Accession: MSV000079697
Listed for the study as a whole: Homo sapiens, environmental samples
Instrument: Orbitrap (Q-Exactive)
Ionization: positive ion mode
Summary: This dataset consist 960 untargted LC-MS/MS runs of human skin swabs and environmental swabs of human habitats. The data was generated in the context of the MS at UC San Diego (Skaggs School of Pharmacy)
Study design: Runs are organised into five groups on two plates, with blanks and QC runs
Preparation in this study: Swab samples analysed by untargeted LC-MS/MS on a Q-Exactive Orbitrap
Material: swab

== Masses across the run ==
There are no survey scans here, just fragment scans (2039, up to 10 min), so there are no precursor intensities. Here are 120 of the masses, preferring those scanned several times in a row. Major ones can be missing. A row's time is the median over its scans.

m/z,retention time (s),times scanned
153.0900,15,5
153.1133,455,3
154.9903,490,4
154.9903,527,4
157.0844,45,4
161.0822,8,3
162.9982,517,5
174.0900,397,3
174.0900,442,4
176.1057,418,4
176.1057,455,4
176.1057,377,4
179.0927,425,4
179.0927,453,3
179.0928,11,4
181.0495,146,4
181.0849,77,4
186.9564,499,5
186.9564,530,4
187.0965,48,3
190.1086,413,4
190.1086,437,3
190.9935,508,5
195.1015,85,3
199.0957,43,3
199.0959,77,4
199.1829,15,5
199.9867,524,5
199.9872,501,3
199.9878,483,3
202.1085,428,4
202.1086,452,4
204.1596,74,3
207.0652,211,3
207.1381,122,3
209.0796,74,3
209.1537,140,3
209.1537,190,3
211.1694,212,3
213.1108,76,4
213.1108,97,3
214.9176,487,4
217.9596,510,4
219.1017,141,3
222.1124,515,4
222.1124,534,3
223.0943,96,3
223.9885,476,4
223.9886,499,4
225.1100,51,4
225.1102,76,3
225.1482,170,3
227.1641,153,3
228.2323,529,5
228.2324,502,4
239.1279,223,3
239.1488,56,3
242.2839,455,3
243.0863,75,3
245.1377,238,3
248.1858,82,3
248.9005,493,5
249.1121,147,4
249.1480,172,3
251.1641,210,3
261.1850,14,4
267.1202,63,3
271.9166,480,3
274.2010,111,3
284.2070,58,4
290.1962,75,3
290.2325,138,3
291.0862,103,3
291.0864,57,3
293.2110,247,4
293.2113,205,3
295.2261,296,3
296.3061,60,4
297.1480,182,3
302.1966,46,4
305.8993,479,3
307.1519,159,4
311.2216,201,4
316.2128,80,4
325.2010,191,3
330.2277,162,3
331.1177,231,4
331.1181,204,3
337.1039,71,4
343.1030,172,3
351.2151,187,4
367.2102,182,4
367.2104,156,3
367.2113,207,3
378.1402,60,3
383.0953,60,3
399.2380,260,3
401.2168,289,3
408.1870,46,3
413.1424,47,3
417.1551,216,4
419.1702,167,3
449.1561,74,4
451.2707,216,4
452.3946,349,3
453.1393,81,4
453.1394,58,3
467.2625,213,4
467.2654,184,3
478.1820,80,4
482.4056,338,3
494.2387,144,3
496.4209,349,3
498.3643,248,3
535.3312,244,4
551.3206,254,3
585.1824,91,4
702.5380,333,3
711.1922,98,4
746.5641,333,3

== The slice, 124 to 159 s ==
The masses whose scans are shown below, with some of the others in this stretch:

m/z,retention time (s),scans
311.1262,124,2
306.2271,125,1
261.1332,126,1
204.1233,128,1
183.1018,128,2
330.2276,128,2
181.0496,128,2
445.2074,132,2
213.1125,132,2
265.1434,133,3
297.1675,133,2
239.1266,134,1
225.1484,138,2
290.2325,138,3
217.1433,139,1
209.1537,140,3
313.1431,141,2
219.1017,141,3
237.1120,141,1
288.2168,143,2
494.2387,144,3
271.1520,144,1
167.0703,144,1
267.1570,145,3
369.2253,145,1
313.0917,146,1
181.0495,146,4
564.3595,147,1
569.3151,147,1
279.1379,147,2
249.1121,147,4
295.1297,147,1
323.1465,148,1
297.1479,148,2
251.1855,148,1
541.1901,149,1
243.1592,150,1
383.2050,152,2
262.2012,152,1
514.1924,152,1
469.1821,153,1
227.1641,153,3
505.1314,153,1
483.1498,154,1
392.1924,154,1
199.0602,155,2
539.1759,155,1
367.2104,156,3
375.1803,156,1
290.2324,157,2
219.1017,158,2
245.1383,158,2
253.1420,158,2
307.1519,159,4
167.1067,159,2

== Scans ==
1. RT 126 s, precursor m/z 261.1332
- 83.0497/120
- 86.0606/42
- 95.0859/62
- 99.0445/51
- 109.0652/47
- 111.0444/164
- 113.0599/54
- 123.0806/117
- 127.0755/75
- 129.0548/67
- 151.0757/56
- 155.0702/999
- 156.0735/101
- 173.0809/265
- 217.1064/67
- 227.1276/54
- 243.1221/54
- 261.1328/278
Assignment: Reads as magnesium adduct ion (MgC12H19N3O2+). Confidence 0.65.

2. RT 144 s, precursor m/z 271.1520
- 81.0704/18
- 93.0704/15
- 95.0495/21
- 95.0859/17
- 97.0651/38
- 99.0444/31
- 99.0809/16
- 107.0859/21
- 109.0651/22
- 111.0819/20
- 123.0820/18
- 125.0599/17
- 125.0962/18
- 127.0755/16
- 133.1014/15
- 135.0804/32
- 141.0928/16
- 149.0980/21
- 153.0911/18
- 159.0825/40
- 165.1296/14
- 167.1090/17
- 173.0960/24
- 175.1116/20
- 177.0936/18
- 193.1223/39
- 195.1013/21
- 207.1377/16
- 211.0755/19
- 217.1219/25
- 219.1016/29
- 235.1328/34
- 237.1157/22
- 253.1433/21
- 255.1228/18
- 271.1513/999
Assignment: Ion formula probably C12H24NaO5+. This scan alone may not settle the call.

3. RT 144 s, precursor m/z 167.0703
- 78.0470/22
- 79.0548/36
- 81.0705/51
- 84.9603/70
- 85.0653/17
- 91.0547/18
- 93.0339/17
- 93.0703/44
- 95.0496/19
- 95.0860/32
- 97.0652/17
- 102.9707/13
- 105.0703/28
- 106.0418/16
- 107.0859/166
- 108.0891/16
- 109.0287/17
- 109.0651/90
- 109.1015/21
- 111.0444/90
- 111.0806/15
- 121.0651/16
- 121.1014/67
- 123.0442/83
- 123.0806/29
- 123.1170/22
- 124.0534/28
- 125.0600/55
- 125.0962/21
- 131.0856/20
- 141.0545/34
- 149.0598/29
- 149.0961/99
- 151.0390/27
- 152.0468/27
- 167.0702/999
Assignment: Ion C9H11O3+, likely [M+H]+ of C9H10O3; structure open. Confidence 0.83.
Peak assignments: m/z 167.0702 C9H11O3+ precursor | m/z 152.0468 C8H8O3+• | m/z 151.0390 C8H7O3+ loss of CH4 | m/z 149.0598 C9H9O2+ loss of H2O | m/z 141.0545 C7H9O3+ loss of C2H2 | m/z 125.0600 C7H9O2+ loss of C2H2O | m/z 123.0442 C7H7O2+ loss of C2H4O | m/z 121.0651 C8H9O+ loss of CH2O2 | m/z 111.0806 C7H11O+ loss of C2O2 | m/z 111.0444 C6H7O2+ loss of C3H4O | m/z 109.0651 C7H9O+ loss of C2H2O2 | m/z 109.0287 C6H5O2+ loss of C3H6O | m/z 105.0703 C8H9+ loss of CH2O3 | m/z 97.0652 C6H9O+ loss of C3H2O2 | m/z 95.0860 C7H11+ loss of C2O3 | m/z 95.0496 C6H7O+ loss of C3H4O2 | m/z 93.0703 C7H9+ loss of C2H2O3 | m/z 93.0339 C6H5O+ loss of C3H6O2 | m/z 91.0547 C7H7+ loss of C2H4O3 | m/z 85.0653 C5H9O+ loss of C4H2O2 | m/z 81.0705 C6H9+ loss of C3H2O3 | m/z 79.0548 C6H7+ loss of C3H4O3 | m/z 78.0470 C6H6+•

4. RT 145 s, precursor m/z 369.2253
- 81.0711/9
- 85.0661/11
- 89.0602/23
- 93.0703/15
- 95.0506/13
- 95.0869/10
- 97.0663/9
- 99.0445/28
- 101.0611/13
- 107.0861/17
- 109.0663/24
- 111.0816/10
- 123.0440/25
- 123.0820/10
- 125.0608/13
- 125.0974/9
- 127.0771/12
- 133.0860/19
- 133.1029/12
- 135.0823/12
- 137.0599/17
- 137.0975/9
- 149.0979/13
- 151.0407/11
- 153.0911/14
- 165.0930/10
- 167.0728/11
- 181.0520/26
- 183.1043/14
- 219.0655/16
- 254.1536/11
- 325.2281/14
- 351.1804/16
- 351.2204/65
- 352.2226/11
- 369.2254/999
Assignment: Ion formula probably C20H33O6+. This scan alone may not settle the call.

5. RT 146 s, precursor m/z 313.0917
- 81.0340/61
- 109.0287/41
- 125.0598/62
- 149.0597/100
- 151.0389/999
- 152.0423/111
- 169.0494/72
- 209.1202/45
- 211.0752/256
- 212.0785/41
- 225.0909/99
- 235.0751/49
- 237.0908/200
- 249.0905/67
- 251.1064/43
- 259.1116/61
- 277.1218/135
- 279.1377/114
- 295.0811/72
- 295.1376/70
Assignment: Ion formula probably C14H17O8+. Confidence 0.88.
Peak assignments: m/z 295.0811 C14H15O7+ loss of H2O | m/z 169.0494 C8H9O4+ loss of C6H8O4 | m/z 151.0389 C8H7O3+ loss of C6H10O5 | m/z 149.0597 C9H9O2+ loss of C5H8O6 | m/z 125.0598 C7H9O2+ loss of C7H8O6 | m/z 109.0287 C6H5O2+ | m/z 81.0340 C5H5O+

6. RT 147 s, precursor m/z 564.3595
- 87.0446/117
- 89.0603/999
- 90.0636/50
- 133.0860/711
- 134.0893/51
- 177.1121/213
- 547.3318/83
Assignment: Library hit: dodecaethylene glycol; C24H50O13; [M+NH4]+; OCCOCCOCCOCCOCCOCCOCCOCCOCCOCCOCCOCCO.
Peak assignments: m/z 547.3318 C24H51O13+ loss of NH3 | m/z 177.1121 C8H17O4+ (piece *CCOCCOCCOCCO) | m/z 133.0860 C6H13O3+ (piece *CCOCCOCCO) | m/z 89.0603 C4H9O2+ (piece *CCOCCO) | m/z 87.0446 C4H7O2+

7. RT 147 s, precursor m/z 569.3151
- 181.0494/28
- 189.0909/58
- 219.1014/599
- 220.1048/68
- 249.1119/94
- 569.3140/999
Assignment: Elutes with scan 6, and the two masses fit one molecule, C24H50O13, as [M+NH4]+ there and [M+Na]+ here. [M+Na]+ of C24H50O13, probably dodecaethylene glycol, OCCOCCOCCOCCOCCOCCOCCOCCOCCOCCOCCOCCO. Confidence 0.77. Class: Organooxygen compounds. This ion alone may not settle the call.
Peak assignments: m/z 569.3140 C24H50NaO13+ precursor | m/z 249.1119 C14H17O4+ | m/z 219.1014 C13H15O3+ | m/z 189.0909 C12H13O2+ | m/z 181.0494 C9H9O4+

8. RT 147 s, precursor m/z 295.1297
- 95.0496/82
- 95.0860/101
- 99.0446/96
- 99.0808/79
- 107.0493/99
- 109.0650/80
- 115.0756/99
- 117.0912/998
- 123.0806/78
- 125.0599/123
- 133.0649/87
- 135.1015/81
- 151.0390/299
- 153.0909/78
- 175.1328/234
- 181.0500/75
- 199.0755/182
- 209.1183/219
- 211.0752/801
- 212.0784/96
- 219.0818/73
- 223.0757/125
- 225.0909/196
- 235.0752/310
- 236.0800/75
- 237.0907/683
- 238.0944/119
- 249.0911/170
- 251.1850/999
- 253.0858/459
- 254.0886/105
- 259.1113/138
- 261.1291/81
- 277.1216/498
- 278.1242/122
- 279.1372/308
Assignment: Low-mass fragments fit 135.1015 C6H15O3+, 125.0599 C7H9O2+, 117.0912 C6H13O2+, 115.0756 C6H11O2+, 109.0650 C7H9O+, 107.0493 C7H7O+, 99.0808 C6H11O+, 99.0446 C5H7O2+, 95.0860 C7H11+, 95.0496 C6H7O+.

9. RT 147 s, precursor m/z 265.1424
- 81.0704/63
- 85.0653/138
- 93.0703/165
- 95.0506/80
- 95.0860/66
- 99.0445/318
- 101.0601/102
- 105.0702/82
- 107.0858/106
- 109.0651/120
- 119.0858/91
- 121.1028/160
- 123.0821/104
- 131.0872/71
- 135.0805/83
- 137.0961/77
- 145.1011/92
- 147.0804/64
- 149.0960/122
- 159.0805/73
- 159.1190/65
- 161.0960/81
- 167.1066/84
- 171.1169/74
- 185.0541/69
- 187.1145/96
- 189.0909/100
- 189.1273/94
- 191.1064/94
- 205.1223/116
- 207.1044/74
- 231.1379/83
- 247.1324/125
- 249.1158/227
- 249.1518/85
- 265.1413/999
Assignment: Neutral losses: H2O to 247.1324, C2H4O2 to 205.1223, C6H10O4 to 119.0858. Low-mass fragments fit 171.1169 C13H15+, 149.0960 C10H13O+, 145.1011 C11H13+, 137.0961 C9H13O+, 119.0858 C9H11+, 109.0651 C7H9O+, 107.0858 C8H11+, 105.0702 C8H9+, 101.0601 C5H9O2+, 99.0445 C5H7O2+, 95.0860 C7H11+, 93.0703 C7H9+, 85.0653 C5H9O+, 81.0704 C6H9+.

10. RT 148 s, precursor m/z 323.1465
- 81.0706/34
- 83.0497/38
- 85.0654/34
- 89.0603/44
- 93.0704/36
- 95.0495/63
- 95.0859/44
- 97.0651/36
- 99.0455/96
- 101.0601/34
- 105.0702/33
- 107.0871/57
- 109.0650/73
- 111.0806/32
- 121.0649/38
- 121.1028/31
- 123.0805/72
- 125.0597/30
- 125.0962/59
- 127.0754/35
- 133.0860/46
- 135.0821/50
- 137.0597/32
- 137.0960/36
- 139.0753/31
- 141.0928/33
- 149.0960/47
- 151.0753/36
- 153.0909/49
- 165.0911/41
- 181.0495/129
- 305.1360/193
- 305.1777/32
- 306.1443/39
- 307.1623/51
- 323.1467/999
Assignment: Ion C15H24NaO6+, likely [M+Na]+ of C15H24O6; structure open. Confidence 0.85.
Peak assignments: m/z 323.1467 C15H24NaO6+ precursor | m/z 306.1443 C15H23NaO5+• | m/z 305.1360 C15H22NaO5+ loss of H2O | m/z 181.0495 C9H9O4+ | m/z 165.0911 C10H13O2+ loss of C5H11NaO4 | m/z 153.0909 C9H13O2+ loss of C6H11NaO4 | m/z 151.0753 C9H11O2+ loss of C6H13NaO4 | m/z 149.0960 C10H13O+ loss of C5H11NaO5 | m/z 139.0753 C8H11O2+ loss of C7H13NaO4 | m/z 137.0960 C9H13O+ loss of C6H11NaO5 | m/z 137.0597 C8H9O2+ loss of C7H15NaO4 | m/z 133.0860 C6H13O3+ loss of C9H11NaO3 | m/z 127.0754 C7H11O2+ loss of C8H13NaO4 | m/z 125.0597 C7H9O2+ loss of C8H15NaO4 | m/z 121.0649 C8H9O+ | m/z 111.0806 C7H11O+ | m/z 109.0650 C7H9O+ | m/z 105.0702 C8H9+ | m/z 101.0601 C5H9O2+ | m/z 97.0651 C6H9O+ | m/z 95.0859 C7H11+ | m/z 95.0495 C6H7O+ | m/z 93.0704 C7H9+ | m/z 89.0603 C4H9O2+ | m/z 85.0654 C5H9O+ | m/z 83.0497 C5H7O+ | m/z 81.0706 C6H9+

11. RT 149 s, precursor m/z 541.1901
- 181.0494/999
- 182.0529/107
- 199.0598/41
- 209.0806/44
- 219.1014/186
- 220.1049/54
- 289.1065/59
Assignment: Ion C23H34NaO13+, likely [M+Na]+ of C23H34O13; structure open. This scan alone may not settle the call. Confidence 0.79.
Peak assignments: m/z 289.1065 C16H17O5+ | m/z 219.1014 C13H15O3+ | m/z 209.0806 C11H13O4+ | m/z 199.0598 C9H11O5+ | m/z 181.0494 C9H9O4+

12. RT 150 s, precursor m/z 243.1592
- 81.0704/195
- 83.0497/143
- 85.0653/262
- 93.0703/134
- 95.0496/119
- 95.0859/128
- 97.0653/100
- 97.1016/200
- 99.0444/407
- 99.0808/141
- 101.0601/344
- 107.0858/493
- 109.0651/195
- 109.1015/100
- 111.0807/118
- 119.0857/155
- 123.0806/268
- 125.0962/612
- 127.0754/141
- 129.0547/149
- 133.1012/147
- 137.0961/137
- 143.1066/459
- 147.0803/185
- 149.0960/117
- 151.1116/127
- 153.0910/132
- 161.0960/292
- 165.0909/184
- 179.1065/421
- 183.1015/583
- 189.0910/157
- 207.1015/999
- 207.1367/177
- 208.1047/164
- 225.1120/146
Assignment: Ion C13H23O4+, likely [M+H]+ of C13H22O4; structure open. Confidence 0.90.
Peak assignments: m/z 183.1015 C10H15O3+ loss of C3H8O | m/z 179.1065 C11H15O2+ | m/z 165.0909 C10H13O2+ | m/z 161.0960 C11H13O+ | m/z 153.0910 C9H13O2+ loss of C4H10O2 | m/z 151.1116 C10H15O+ loss of C3H8O3 | m/z 149.0960 C10H13O+ | m/z 147.0803 C10H11O+ | m/z 143.1066 C8H15O2+ loss of C5H8O2 | m/z 137.0961 C9H13O+ loss of C4H10O3 | m/z 133.1012 C10H13+ | m/z 129.0547 C6H9O3+ loss of C7H14O | m/z 127.0754 C7H11O2+ loss of C6H12O2 | m/z 119.0857 C9H11+ | m/z 111.0807 C7H11O+ loss of C6H12O3 | m/z 109.1015 C8H13+ loss of C5H10O4 | m/z 109.0651 C7H9O+ loss of C6H14O3 | m/z 107.0858 C8H11+ loss of C5H12O4 | m/z 101.0601 C5H9O2+ loss of C8H14O2 | m/z 99.0808 C6H11O+ loss of C7H12O3 | m/z 99.0444 C5H7O2+ loss of C8H16O2 | m/z 97.1016 C7H13+ loss of C6H10O4 | m/z 97.0653 C6H9O+ loss of C7H14O3 | m/z 95.0859 C7H11+ loss of C6H12O4 | m/z 95.0496 C6H7O+ loss of C7H16O3 | m/z 93.0703 C7H9+ loss of C6H14O4 | m/z 85.0653 C5H9O+ loss of C8H14O3 | m/z 83.0497 C5H7O+ loss of C8H16O3 | m/z 81.0704 C6H9+ loss of C7H14O4

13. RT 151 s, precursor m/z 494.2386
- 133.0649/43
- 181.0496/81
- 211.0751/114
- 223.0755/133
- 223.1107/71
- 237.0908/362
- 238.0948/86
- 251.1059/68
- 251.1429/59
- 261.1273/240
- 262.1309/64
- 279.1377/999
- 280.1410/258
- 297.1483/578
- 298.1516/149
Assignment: The ion is C25H36NO9+. Confidence 1.00.
Peak assignments: m/z 297.1483 C19H21O3+ loss of C6H15NO6 | m/z 261.1273 C19H17O+ | m/z 251.1429 C18H19O+ | m/z 251.1059 C17H15O2+ | m/z 237.0908 C16H13O2+ | m/z 223.0755 C15H11O2+ | m/z 211.0751 C14H11O2+ | m/z 181.0496 C9H9O4+ | m/z 133.0649 C9H9O+

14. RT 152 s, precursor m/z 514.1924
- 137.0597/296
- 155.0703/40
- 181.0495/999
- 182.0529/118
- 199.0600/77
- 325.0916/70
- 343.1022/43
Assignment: Tentatively COc1cc(CO)ccc1OC1OC(COC(=O)c2cc(OC)c(O)c(OC)c2)C(O)C(O)C1O or a related isomer (C23H28O12, [M+NH4]+). Confidence 0.58. Class: Tannins.
Peak assignments: m/z 343.1022 C15H19O9+ loss of C8H13NO3 | m/z 325.0916 C15H17O8+ loss of C8H15NO4 | m/z 199.0600 C9H11O5+ | m/z 181.0495 C9H9O4+ | m/z 155.0703 C8H11O3+ | m/z 137.0597 C8H9O2+

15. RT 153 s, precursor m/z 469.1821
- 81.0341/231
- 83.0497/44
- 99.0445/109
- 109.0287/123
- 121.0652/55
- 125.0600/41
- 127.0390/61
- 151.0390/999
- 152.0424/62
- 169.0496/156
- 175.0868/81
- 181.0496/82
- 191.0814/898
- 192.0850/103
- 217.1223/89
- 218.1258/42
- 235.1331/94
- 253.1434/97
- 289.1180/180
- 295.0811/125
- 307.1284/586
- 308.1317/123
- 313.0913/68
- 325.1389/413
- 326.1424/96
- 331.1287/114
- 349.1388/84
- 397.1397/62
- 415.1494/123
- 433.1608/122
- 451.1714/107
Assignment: Neutral losses: 2 H2O to 433.1608, 3 H2O to 415.1494, C6H10O5 to 307.1284, C6H12O6 to 289.1180. Low-mass fragments fit 127.0390 C6H7O3+, 121.0652 C8H9O+, 109.0287 C6H5O2+, 99.0445 C5H7O2+, 81.0341 C5H5O+. Ranked ion formulas (unconfirmed): C22H33N2O5S2+, score 0.49.

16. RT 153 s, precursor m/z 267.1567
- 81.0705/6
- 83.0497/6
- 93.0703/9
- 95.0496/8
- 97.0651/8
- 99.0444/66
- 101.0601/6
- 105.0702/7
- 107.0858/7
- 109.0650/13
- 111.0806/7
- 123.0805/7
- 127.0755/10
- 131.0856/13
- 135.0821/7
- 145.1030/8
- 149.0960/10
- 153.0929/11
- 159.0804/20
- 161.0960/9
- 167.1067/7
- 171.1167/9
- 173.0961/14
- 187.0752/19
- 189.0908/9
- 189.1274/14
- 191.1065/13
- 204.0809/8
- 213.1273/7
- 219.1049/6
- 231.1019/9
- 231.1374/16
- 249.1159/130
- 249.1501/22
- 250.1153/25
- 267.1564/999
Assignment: The ion is C13H24NaO4+. This ion alone may not settle the call.

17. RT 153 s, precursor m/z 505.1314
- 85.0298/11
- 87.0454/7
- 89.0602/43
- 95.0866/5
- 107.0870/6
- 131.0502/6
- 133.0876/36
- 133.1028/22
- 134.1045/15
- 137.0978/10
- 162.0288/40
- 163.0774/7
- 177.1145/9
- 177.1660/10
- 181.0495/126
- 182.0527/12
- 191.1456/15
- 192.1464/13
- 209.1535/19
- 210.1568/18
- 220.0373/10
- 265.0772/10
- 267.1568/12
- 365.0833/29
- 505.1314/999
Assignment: Ion C22H26NaO12+, likely [M+Na]+ of C22H26O12; structure open. Confidence 0.93. Class: Tannins. This scan alone may not settle the call.
Candidates for C22H26O12 [M+Na]+, with the chance of each: 4-Hydroxy-2-methoxyphenol 1-O-(6-O-syringoyl)glucoside, COc1cc(O)ccc1OC1OC(COC(=O)c2cc(OC)c(O)c(OC)c2)C(O)C(O)C1O, p=0.06 | COc1cc(OC2OC(COC(=O)c3cc(OC)c(O)c(OC)c3)C(O)C(O)C2O)ccc1O, p=0.05 | none of these, p=0.89
Peak assignments: m/z 505.1314 C22H26NaO12+ precursor | m/z 365.0833 C15H18NaO9+ loss of C7H8O3 | m/z 209.1535 C13H21O2+ | m/z 181.0495 C9H9O4+ | m/z 162.0288 C7H7NaO3+• | m/z 131.0502 C9H7O+ | m/z 95.0866 C7H11+ | m/z 89.0602 C4H9O2+

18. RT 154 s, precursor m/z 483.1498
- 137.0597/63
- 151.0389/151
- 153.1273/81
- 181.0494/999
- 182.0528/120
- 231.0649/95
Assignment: Appears at about the same time as scan 17, and the two masses fit one molecule, C22H26O12, as [M+Na]+ there and [M+H]+ here. The ion is then C22H27O12+.
Candidates for C22H26O12 [M+H]+, with the chance of each: COc1cc(OC2OC(COC(=O)c3cc(OC)c(O)c(OC)c3)C(O)C(O)C2O)ccc1O, p=0.13 | 4-Hydroxy-2-methoxyphenol 1-O-(6-O-syringoyl)glucoside, COc1cc(O)ccc1OC1OC(COC(=O)c2cc(OC)c(O)c(OC)c2)C(O)C(O)C1O, p=0.07 | none of these, p=0.80
Peak assignments: m/z 231.0649 C13H11O4+ | m/z 181.0494 C9H9O4+ | m/z 153.1273 C10H17O+ | m/z 151.0389 C8H7O3+ | m/z 137.0597 C8H9O2+

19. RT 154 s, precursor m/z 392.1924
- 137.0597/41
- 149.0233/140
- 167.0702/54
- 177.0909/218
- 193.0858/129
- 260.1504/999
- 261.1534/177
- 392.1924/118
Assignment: Reads as magnesium adduct ion (MgC16H33N2O5Cl+). Confidence 0.54.

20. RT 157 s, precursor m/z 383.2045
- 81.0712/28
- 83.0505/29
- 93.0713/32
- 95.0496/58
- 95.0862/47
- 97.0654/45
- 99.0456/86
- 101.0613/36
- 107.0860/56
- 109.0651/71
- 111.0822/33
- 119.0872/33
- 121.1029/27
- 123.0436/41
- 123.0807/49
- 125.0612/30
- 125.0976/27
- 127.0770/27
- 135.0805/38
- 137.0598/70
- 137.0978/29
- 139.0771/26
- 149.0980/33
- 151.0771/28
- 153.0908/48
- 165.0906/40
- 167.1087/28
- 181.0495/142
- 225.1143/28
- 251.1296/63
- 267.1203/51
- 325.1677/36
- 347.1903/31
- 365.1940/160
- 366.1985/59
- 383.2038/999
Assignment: Ion formula probably C18H32NaO7+.

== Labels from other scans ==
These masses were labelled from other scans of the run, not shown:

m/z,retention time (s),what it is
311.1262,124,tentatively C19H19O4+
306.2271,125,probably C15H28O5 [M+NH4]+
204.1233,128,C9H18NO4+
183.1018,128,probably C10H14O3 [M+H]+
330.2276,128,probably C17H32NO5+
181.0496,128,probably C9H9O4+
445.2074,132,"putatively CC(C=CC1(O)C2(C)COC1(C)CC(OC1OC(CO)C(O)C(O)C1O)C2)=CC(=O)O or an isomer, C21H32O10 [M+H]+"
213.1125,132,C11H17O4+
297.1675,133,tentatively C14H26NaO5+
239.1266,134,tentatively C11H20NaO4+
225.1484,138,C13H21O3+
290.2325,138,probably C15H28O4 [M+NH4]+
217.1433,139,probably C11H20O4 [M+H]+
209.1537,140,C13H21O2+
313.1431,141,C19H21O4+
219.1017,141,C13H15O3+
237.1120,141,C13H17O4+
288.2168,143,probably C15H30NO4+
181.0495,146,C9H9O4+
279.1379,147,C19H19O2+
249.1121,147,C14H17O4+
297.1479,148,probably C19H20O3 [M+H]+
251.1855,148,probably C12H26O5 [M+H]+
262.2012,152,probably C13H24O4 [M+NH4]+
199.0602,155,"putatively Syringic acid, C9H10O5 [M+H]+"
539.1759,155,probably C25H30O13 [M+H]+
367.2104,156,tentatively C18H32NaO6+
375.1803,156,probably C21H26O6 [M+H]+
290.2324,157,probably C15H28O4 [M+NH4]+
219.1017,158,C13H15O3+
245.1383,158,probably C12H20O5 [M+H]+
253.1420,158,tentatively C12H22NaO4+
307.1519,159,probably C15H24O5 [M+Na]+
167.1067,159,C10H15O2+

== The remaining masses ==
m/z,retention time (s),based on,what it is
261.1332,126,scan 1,probably a magnesium adduct ion
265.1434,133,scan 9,unknown
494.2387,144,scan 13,C25H36NO9+
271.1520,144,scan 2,tentatively C12H24NaO5+
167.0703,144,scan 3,probably C9H10O3 [M+H]+
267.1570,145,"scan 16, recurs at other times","probably C13H24NaO4+ (perhaps background, or a peak's tail)"
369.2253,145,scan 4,tentatively C20H33O6+
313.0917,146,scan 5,tentatively C14H17O8+
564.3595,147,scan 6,"putatively dodecaethylene glycol, C24H50O13 [M+NH4]+, usually a lab contaminant"
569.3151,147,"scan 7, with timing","probably [M+Na]+ of the molecule that gives 564.3595 (putatively dodecaethylene glycol), usually a lab contaminant"
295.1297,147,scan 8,unknown
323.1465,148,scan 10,probably C15H24O6 [M+Na]+
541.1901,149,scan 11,probably C23H34O13 [M+Na]+
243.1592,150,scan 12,probably C13H22O4 [M+H]+
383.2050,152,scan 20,tentatively C18H32NaO7+
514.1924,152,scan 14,"tentatively COc1cc(CO)ccc1OC1OC(COC(=O)c2cc(OC)c(O)c(OC)c2)C(O)C(O)C1O or an isomer, C23H28O12 [M+NH4]+"
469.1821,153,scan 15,unknown
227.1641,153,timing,probably [M+H-H2O]+ of the molecule that gives 262.2012 (C13H24O4)
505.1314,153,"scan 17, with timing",probably [M+Na]+ of the molecule that gives 483.1498 (C22H26O12)
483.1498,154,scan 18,probably C22H26O12 [M+H]+
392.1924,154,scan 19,probably a magnesium adduct ion

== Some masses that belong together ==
- At 147 s, 2 masses probably come from one molecule, putatively dodecaethylene glycol (C24H50O13), usually a lab contaminant: 564.3595 [M+NH4]+ and 569.3151 [M+Na]+.
- At 152 s, 2 masses probably come from one molecule, C13H24O4: 262.2012 [M+NH4]+ and 227.1641 [M+H-H2O]+.
- At 154 s, 2 masses probably come from one molecule, C22H26O12: 483.1498 [M+H]+ and 505.1314 [M+Na]+.